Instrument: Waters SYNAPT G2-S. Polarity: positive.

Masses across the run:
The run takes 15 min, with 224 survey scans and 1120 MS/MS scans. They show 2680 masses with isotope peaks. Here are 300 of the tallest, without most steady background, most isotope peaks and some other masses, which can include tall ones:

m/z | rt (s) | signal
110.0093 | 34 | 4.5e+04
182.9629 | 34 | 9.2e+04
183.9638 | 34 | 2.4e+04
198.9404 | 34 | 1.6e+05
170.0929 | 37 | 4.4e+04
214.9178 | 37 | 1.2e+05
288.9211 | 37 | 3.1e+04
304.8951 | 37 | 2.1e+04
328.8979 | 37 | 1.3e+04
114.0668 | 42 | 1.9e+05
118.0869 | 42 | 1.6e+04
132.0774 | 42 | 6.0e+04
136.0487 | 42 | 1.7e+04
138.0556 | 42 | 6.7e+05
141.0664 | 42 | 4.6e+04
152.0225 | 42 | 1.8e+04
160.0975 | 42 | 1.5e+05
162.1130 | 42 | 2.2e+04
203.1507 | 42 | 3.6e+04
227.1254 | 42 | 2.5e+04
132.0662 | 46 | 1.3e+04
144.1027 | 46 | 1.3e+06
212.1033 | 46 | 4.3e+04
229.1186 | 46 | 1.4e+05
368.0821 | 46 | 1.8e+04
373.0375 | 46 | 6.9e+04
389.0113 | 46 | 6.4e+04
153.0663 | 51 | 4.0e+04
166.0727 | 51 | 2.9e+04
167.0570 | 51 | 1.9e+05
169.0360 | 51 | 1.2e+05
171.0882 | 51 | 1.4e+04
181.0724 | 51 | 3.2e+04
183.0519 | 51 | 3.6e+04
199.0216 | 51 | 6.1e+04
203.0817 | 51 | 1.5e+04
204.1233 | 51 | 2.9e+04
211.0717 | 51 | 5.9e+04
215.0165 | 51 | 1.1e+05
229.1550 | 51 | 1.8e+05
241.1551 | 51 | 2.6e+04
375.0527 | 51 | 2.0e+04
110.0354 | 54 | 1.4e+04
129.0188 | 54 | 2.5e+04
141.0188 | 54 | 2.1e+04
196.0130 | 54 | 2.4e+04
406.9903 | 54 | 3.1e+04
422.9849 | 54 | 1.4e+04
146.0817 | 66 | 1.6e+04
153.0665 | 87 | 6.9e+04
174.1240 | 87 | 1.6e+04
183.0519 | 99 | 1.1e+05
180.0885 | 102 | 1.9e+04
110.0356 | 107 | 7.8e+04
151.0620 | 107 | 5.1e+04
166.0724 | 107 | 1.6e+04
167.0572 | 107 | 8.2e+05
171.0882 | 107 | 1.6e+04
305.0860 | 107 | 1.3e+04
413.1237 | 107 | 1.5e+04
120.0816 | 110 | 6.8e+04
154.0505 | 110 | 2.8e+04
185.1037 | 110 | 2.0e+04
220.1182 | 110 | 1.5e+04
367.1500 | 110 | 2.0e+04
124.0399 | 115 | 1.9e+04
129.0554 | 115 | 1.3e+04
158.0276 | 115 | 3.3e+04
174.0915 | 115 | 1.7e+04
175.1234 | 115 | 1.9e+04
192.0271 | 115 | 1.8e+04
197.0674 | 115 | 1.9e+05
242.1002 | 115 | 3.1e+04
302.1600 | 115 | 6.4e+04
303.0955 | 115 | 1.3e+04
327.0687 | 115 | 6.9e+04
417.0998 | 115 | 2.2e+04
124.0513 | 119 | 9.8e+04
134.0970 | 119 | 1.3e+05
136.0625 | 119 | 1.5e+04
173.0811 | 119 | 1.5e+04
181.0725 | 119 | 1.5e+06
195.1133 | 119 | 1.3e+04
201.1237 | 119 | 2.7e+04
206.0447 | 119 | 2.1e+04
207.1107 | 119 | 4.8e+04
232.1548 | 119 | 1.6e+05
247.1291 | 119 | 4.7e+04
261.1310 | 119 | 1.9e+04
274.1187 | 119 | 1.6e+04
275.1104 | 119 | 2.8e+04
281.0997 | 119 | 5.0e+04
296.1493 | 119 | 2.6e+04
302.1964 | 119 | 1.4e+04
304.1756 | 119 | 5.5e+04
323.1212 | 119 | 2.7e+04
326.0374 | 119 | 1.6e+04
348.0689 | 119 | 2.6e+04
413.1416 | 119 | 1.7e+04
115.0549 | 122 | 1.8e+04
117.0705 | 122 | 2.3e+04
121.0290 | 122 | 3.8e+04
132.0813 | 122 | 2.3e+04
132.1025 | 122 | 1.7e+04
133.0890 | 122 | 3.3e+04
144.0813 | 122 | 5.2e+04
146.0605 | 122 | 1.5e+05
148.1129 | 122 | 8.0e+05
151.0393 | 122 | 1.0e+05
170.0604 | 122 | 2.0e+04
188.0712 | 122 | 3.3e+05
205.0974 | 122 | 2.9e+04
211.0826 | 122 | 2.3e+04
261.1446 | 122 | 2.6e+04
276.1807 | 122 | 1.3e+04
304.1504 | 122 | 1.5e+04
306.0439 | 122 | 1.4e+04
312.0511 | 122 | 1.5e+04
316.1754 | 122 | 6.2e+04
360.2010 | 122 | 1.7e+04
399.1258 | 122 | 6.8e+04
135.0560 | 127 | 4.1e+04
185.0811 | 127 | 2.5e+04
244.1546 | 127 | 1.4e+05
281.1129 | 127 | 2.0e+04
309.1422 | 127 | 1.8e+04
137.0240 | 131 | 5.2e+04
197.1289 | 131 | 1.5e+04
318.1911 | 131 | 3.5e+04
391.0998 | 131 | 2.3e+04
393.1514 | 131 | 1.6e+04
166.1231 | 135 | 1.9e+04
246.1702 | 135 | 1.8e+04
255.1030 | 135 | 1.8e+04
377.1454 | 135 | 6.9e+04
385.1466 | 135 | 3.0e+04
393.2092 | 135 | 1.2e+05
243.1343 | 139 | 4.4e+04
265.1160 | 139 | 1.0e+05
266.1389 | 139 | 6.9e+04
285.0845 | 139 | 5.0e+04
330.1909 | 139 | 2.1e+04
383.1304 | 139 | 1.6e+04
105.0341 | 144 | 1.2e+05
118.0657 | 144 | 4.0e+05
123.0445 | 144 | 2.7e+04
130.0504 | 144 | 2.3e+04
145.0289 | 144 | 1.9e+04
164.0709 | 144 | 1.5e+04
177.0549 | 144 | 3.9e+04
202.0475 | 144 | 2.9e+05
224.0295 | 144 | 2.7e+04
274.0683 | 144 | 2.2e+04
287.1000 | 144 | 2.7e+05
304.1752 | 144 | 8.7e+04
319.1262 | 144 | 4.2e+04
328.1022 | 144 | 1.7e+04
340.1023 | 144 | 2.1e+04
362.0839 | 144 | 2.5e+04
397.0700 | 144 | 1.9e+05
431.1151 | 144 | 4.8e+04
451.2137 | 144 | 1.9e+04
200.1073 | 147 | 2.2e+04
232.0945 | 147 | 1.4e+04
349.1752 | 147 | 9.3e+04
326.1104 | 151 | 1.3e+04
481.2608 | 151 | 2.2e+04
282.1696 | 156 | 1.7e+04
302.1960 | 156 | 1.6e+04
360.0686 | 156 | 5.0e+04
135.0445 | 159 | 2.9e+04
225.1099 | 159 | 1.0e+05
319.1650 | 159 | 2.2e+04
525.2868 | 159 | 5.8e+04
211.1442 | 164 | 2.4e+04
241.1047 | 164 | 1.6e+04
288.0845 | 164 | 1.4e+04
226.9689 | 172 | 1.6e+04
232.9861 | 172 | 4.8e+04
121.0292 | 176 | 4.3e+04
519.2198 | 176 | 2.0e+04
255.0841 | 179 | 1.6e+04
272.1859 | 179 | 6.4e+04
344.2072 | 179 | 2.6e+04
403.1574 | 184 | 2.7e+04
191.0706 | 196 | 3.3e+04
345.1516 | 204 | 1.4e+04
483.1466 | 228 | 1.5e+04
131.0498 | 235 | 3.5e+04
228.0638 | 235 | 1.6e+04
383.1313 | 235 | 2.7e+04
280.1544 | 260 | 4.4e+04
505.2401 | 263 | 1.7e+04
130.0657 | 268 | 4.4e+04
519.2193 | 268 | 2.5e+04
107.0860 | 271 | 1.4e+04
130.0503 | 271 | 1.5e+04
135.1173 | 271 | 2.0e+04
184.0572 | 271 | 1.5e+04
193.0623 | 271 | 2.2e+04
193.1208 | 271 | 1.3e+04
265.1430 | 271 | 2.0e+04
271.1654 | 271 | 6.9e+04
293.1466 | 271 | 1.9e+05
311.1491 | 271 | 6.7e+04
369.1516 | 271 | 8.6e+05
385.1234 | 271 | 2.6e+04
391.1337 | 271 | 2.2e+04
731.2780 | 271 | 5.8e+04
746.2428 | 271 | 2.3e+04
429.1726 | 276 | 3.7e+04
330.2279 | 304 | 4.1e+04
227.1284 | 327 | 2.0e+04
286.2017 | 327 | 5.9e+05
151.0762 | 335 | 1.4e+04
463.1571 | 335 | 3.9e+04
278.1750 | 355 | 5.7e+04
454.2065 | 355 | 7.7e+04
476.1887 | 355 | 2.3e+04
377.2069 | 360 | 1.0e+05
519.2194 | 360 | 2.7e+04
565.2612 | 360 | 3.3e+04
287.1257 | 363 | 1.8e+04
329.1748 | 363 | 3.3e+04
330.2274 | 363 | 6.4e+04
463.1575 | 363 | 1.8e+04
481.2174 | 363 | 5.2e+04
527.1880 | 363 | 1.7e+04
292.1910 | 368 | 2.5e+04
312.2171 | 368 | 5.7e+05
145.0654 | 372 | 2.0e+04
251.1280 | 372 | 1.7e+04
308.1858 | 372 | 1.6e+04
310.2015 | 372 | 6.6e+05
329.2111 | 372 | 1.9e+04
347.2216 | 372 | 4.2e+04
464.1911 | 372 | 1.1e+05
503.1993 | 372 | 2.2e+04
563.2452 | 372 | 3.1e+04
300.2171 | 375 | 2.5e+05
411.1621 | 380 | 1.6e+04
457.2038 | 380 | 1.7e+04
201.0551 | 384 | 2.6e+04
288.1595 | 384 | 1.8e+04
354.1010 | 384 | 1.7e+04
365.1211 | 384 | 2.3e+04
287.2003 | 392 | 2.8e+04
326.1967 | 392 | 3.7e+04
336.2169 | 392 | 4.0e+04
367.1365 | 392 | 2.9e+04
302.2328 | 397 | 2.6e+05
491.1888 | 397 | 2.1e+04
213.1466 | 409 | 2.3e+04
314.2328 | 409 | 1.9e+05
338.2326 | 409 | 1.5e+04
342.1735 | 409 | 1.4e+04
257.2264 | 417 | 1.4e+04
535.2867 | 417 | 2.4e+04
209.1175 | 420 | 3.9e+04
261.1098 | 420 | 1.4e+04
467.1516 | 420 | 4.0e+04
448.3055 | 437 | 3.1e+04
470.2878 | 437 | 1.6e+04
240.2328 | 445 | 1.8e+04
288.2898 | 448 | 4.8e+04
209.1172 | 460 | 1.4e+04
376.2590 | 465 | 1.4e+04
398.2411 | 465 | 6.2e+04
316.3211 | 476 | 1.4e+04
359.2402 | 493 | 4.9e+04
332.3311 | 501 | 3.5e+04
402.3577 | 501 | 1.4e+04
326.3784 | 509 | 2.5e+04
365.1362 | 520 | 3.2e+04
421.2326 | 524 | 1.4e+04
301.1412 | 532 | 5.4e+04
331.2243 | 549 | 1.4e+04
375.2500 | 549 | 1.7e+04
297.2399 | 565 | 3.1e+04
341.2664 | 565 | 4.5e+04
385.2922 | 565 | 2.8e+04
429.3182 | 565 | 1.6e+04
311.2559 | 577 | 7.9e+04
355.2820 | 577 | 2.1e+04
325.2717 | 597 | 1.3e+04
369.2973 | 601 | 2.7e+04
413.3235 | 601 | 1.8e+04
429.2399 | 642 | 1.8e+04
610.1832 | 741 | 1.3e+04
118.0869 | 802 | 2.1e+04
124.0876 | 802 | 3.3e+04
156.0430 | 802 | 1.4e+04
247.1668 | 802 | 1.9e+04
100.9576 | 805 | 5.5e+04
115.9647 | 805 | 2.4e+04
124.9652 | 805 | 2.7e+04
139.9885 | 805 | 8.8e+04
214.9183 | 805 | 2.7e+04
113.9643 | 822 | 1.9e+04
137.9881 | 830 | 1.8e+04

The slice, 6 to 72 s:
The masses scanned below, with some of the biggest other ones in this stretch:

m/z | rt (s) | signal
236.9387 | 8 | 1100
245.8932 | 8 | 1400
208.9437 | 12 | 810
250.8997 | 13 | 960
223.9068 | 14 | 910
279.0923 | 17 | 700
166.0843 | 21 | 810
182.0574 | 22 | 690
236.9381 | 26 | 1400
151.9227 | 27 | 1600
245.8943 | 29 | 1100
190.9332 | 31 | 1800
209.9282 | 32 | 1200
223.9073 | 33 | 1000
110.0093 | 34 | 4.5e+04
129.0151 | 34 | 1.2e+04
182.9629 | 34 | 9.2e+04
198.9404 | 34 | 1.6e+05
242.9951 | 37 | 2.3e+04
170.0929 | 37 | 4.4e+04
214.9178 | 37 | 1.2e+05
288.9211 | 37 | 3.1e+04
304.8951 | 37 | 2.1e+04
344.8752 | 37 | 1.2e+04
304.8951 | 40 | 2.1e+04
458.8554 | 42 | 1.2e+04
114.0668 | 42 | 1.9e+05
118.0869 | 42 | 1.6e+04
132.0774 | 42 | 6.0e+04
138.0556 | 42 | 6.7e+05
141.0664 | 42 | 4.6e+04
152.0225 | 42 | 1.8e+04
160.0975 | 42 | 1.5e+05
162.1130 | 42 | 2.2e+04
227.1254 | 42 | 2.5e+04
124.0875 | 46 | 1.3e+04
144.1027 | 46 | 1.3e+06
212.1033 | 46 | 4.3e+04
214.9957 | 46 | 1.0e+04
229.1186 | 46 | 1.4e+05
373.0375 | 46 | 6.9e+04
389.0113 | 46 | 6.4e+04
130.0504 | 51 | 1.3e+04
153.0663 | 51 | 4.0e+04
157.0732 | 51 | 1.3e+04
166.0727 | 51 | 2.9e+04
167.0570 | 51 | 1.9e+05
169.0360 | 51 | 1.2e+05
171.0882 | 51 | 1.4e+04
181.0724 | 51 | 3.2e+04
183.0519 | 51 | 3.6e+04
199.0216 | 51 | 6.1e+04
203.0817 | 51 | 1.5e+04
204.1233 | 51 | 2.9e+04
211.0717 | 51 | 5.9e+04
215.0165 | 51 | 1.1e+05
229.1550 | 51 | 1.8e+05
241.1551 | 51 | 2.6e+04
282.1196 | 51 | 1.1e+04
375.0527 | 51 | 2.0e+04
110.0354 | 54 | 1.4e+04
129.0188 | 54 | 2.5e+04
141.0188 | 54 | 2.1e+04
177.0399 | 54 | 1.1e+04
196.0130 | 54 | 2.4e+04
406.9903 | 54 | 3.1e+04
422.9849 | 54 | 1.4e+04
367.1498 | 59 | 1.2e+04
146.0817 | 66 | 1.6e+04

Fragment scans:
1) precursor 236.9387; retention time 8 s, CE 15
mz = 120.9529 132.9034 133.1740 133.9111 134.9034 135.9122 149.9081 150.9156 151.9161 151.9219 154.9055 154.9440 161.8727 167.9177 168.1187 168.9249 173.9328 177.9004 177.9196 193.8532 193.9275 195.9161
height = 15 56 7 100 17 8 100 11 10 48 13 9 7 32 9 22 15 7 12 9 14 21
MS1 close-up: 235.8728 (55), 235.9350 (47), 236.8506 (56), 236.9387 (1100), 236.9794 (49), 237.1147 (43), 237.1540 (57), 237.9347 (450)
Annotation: Likely inorganic or metal-containing ion.

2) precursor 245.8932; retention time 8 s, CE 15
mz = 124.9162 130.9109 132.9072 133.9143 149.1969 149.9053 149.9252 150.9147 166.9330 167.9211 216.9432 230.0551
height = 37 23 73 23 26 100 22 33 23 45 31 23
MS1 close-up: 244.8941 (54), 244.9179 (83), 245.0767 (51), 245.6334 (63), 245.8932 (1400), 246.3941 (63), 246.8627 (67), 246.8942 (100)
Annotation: Likely inorganic or metal-containing ion. A better scan would help confirm this.

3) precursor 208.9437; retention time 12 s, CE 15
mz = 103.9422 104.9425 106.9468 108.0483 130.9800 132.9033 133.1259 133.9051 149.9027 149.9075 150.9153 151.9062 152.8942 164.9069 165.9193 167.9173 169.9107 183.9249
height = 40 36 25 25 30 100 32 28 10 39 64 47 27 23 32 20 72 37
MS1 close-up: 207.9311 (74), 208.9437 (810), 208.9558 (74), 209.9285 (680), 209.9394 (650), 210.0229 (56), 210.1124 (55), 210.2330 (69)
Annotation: Likely inorganic or metal-containing ion. A better scan would help confirm this.

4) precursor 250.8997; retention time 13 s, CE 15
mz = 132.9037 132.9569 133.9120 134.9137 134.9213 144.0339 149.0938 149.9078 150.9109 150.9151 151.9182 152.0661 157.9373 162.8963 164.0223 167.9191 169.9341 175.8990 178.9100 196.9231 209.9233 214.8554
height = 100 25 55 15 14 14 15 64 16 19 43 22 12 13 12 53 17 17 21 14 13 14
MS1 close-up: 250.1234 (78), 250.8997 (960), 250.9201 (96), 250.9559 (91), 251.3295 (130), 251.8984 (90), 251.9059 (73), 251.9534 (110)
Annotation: Likely inorganic or metal-containing ion. A better scan would help confirm this.

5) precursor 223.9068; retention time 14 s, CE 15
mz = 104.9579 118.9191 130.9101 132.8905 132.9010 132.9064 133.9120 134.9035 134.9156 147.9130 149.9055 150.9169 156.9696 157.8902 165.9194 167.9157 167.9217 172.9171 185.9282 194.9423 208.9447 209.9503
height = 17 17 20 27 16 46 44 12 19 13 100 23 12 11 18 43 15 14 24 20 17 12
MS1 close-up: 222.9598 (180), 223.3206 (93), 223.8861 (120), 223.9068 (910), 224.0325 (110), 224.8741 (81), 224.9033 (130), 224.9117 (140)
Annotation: Likely inorganic or metal-containing ion. A better scan would help confirm this.

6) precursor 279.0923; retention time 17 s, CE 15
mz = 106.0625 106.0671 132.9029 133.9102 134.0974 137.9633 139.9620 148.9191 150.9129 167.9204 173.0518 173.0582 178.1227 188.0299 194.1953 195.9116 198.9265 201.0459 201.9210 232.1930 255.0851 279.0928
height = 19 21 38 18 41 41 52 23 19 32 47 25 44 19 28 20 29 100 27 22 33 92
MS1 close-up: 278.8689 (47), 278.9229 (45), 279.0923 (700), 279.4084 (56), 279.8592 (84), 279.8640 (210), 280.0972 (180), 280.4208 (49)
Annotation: Tentatively Triphenylphosphine oxide, O=P(c1ccccc1)(c1ccccc1)c1ccccc1 (C18H15OP, [M+H]+). Some main peaks are unassigned, so the spectrum may be mixed.

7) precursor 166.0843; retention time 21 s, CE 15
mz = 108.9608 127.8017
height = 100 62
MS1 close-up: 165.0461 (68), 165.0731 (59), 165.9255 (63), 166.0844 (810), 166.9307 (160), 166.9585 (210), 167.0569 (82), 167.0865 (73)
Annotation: Tentative composition C7H13NNaO2+. Another ion of the same compound would help confirm this. Some main peaks are unassigned, so the spectrum may be mixed.

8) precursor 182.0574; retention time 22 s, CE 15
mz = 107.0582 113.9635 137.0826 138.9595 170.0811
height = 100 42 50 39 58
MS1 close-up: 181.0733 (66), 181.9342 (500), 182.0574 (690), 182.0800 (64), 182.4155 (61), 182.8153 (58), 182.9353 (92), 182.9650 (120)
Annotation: The ion is C7H13KNO2+. Another ion of the same compound would help confirm this. Some main peaks are unassigned, so the spectrum may be mixed. The spectrum may be mixed.

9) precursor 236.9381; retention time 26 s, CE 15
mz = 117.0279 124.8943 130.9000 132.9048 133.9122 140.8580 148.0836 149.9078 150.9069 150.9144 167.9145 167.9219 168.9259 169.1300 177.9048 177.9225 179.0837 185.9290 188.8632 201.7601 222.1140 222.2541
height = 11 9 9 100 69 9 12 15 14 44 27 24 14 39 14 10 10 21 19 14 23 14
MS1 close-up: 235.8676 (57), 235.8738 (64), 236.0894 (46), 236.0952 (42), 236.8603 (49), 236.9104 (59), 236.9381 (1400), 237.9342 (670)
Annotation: Likely inorganic or metal-containing ion. A better scan would help confirm this.

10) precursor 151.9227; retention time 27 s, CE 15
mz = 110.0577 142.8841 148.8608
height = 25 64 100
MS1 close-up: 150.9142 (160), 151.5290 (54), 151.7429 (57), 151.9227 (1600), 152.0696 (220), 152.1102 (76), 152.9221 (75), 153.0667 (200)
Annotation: Likely inorganic or metal-containing ion. A better scan would help confirm this.

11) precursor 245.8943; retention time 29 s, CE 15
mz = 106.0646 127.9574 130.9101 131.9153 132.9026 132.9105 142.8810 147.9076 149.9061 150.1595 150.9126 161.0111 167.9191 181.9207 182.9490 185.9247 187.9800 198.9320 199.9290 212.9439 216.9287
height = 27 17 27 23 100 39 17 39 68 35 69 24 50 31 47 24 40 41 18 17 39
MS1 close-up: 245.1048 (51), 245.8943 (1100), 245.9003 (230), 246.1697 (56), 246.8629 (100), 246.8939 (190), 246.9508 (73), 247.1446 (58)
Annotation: Likely inorganic or metal-containing ion. A better scan would help confirm this.

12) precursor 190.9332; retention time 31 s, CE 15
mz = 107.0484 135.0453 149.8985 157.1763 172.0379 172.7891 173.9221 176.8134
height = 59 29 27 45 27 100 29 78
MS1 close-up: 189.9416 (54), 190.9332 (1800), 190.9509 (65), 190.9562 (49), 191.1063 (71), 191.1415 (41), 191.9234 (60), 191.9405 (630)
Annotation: Likely inorganic or metal-containing ion. A better scan would help confirm this.

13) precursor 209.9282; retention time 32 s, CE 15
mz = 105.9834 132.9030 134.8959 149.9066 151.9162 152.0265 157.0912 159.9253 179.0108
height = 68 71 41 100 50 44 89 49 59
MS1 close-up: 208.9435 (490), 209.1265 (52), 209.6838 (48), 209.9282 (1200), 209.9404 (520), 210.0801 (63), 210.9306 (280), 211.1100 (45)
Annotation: Likely inorganic or metal-containing ion. A better scan would help confirm this.

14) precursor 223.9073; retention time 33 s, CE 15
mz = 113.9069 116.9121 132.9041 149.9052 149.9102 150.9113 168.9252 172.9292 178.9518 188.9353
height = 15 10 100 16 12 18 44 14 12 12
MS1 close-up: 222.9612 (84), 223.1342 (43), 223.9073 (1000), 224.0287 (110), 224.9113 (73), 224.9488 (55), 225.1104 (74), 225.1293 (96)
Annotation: Likely inorganic or metal-containing ion. A better scan would help confirm this.

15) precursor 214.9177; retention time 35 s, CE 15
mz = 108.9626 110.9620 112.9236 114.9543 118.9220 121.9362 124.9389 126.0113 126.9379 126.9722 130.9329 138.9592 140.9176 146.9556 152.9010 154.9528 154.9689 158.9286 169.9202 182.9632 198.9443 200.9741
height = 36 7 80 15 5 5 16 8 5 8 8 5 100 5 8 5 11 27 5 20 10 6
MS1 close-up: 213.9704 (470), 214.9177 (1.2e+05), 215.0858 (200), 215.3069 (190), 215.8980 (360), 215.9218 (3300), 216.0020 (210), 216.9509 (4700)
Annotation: Likely inorganic or metal-containing ion.

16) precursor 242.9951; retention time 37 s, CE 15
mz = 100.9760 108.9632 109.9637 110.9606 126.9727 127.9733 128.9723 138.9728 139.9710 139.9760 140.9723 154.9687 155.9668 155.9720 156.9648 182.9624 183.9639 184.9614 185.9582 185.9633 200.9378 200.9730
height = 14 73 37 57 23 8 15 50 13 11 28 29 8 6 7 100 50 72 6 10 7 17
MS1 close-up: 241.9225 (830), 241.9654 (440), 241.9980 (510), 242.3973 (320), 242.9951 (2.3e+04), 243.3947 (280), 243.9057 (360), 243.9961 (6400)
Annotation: Likely inorganic or metal-containing ion.

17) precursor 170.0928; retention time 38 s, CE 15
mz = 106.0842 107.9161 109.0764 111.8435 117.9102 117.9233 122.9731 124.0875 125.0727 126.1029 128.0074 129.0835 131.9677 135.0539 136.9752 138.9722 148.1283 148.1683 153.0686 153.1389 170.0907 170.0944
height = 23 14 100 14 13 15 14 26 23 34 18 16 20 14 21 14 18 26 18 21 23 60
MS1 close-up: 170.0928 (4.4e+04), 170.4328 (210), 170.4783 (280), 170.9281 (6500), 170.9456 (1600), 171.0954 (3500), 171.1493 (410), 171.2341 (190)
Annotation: Tentative composition C7H12N3O2+. Some main peaks are unassigned, so the spectrum may be mixed.

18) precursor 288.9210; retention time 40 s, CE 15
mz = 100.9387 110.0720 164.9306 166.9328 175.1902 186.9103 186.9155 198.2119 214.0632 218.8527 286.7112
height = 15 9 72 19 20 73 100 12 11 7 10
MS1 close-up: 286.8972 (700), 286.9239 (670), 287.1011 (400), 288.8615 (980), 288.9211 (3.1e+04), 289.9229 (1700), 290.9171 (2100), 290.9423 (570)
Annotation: Likely inorganic or metal-containing ion. A better scan would help confirm this.

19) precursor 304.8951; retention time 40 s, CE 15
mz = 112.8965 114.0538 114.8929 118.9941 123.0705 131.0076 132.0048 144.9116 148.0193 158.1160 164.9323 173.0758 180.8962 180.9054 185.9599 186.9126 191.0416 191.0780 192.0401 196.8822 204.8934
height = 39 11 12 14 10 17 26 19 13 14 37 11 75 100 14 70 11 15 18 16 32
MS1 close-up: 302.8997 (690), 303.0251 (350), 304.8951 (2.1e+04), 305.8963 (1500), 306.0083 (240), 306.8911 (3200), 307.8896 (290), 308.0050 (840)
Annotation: Likely inorganic or metal-containing ion. A better scan would help confirm this.

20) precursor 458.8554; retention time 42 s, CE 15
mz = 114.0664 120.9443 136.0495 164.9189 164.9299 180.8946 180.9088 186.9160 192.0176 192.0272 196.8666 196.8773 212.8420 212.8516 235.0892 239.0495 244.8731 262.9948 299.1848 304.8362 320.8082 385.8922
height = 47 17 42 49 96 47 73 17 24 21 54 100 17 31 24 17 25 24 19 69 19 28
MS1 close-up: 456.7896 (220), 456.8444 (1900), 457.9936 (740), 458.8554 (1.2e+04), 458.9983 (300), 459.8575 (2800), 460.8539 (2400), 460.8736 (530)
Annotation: Likely inorganic or metal-containing ion. A better scan would help confirm this.

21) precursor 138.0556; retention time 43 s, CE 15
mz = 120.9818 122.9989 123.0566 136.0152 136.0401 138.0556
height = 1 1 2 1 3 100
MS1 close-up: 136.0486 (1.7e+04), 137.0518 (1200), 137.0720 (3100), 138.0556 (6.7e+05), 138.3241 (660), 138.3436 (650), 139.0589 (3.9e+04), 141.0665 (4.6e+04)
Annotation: Tentative composition C7H8NO2+.

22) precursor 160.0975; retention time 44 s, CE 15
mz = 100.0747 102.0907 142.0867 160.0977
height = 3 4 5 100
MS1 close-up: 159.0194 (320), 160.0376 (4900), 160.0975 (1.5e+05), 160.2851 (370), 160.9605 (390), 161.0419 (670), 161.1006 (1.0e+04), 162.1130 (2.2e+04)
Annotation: Likely formula C7H13NO3 ([M+H]+, ion C7H14NO3+).
Candidates for C7H13NO3 [M+H]+, with the chance of each: COC(=O)C1CC(O)CCN1, p=15%; methyl 5-hydroxypiperidine-2-carboxylate, COC(=O)C1CCC(O)CN1, p=7%; CC1NCC2OC1OC2CO, p=4%; none of these, p=74%
Annotated peaks: 100.0747 C5H10NO+ loss of C2H4O2; 102.0907 C5H12NO+ loss of C2H2O2; 142.0867 C7H12NO2+ loss of H2O; 160.0977 precursor

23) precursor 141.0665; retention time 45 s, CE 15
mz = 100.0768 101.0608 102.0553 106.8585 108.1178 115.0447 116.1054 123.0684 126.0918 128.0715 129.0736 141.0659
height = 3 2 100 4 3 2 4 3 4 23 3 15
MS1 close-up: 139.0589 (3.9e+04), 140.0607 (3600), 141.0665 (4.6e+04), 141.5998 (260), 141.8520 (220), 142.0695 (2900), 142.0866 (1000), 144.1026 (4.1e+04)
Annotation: The ion is C6H9N2O2+. A better scan would help confirm this.
Annotated peaks: 102.0553 C4H8NO2+ loss of C2HN; 141.0659 precursor

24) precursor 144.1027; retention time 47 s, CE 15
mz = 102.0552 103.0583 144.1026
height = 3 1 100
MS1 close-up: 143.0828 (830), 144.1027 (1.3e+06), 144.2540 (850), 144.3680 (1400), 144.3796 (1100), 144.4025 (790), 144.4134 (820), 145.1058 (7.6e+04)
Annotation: Tentative composition C7H14NO2+.
Annotated peaks: 102.0552 C4H8NO2+ loss of C3H6; 144.1026 precursor

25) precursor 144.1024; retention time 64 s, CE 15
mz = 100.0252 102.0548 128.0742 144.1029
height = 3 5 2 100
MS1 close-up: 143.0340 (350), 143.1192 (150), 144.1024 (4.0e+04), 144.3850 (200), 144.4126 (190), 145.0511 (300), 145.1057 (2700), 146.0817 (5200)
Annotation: Tentative composition C7H14NO2+.
Annotated peaks: 102.0548 C4H8NO2+ loss of C3H6; 144.1029 precursor

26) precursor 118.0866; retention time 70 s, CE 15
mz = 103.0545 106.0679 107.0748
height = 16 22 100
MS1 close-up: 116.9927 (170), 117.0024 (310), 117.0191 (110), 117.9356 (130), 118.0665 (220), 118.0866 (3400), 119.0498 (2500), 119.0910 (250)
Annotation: Tentative composition C5H12NO2+. A better scan would help confirm this. Some main peaks are unassigned, so the spectrum may be mixed.

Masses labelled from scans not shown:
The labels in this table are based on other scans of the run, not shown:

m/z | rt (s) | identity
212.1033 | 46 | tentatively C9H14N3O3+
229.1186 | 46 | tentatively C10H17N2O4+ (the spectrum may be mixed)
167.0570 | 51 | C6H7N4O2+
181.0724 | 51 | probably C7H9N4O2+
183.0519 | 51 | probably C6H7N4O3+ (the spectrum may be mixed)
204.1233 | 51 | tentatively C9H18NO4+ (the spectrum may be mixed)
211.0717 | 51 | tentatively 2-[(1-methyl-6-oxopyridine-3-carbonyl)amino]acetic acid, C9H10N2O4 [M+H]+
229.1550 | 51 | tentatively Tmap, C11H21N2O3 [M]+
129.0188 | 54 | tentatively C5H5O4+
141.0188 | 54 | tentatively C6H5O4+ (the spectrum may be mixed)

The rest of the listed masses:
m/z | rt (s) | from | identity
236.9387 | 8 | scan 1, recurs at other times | probably an inorganic or metal-containing ion (perhaps background, or a peak's tail)
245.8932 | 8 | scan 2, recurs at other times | probably an inorganic or metal-containing ion (perhaps background, or a peak's tail)
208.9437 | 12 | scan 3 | probably an inorganic or metal-containing ion
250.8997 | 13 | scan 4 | probably an inorganic or metal-containing ion
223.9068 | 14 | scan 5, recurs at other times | probably an inorganic or metal-containing ion (perhaps background, or a peak's tail)
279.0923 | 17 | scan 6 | tentatively Triphenylphosphine oxide, C18H15OP [M+H]+ (the spectrum may be mixed), usually a lab contaminant
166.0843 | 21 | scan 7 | tentatively C7H13NNaO2+ (the spectrum may be mixed)
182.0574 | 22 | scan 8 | probably C7H13KNO2+ (the spectrum may be mixed)
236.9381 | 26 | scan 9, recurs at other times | probably an inorganic or metal-containing ion (perhaps background, or a peak's tail)
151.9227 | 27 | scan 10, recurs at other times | probably an inorganic or metal-containing ion (perhaps background, or a peak's tail)
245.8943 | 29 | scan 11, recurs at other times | probably an inorganic or metal-containing ion (perhaps background, or a peak's tail)
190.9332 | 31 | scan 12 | probably an inorganic or metal-containing ion
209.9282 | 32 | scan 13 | probably an inorganic or metal-containing ion
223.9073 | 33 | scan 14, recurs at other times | probably an inorganic or metal-containing ion (perhaps background, or a peak's tail)
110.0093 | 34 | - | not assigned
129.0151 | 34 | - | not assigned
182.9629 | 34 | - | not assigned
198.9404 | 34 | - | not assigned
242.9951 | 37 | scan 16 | probably an inorganic or metal-containing ion
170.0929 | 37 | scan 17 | tentatively C7H12N3O2+ (the spectrum may be mixed)
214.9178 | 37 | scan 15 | probably an inorganic or metal-containing ion
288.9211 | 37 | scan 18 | probably an inorganic or metal-containing ion
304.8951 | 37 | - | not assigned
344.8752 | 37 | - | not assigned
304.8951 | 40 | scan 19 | probably an inorganic or metal-containing ion
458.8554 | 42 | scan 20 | probably an inorganic or metal-containing ion
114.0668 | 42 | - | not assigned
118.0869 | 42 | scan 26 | tentatively C5H12NO2+ (the spectrum may be mixed)
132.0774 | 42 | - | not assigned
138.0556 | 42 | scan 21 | tentatively C7H8NO2+
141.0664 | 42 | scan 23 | probably C6H9N2O2+
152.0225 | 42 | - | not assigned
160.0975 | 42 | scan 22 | probably C7H13NO3 [M+H]+
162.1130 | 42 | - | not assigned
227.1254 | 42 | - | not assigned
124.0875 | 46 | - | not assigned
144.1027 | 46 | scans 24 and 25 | tentatively C7H14NO2+
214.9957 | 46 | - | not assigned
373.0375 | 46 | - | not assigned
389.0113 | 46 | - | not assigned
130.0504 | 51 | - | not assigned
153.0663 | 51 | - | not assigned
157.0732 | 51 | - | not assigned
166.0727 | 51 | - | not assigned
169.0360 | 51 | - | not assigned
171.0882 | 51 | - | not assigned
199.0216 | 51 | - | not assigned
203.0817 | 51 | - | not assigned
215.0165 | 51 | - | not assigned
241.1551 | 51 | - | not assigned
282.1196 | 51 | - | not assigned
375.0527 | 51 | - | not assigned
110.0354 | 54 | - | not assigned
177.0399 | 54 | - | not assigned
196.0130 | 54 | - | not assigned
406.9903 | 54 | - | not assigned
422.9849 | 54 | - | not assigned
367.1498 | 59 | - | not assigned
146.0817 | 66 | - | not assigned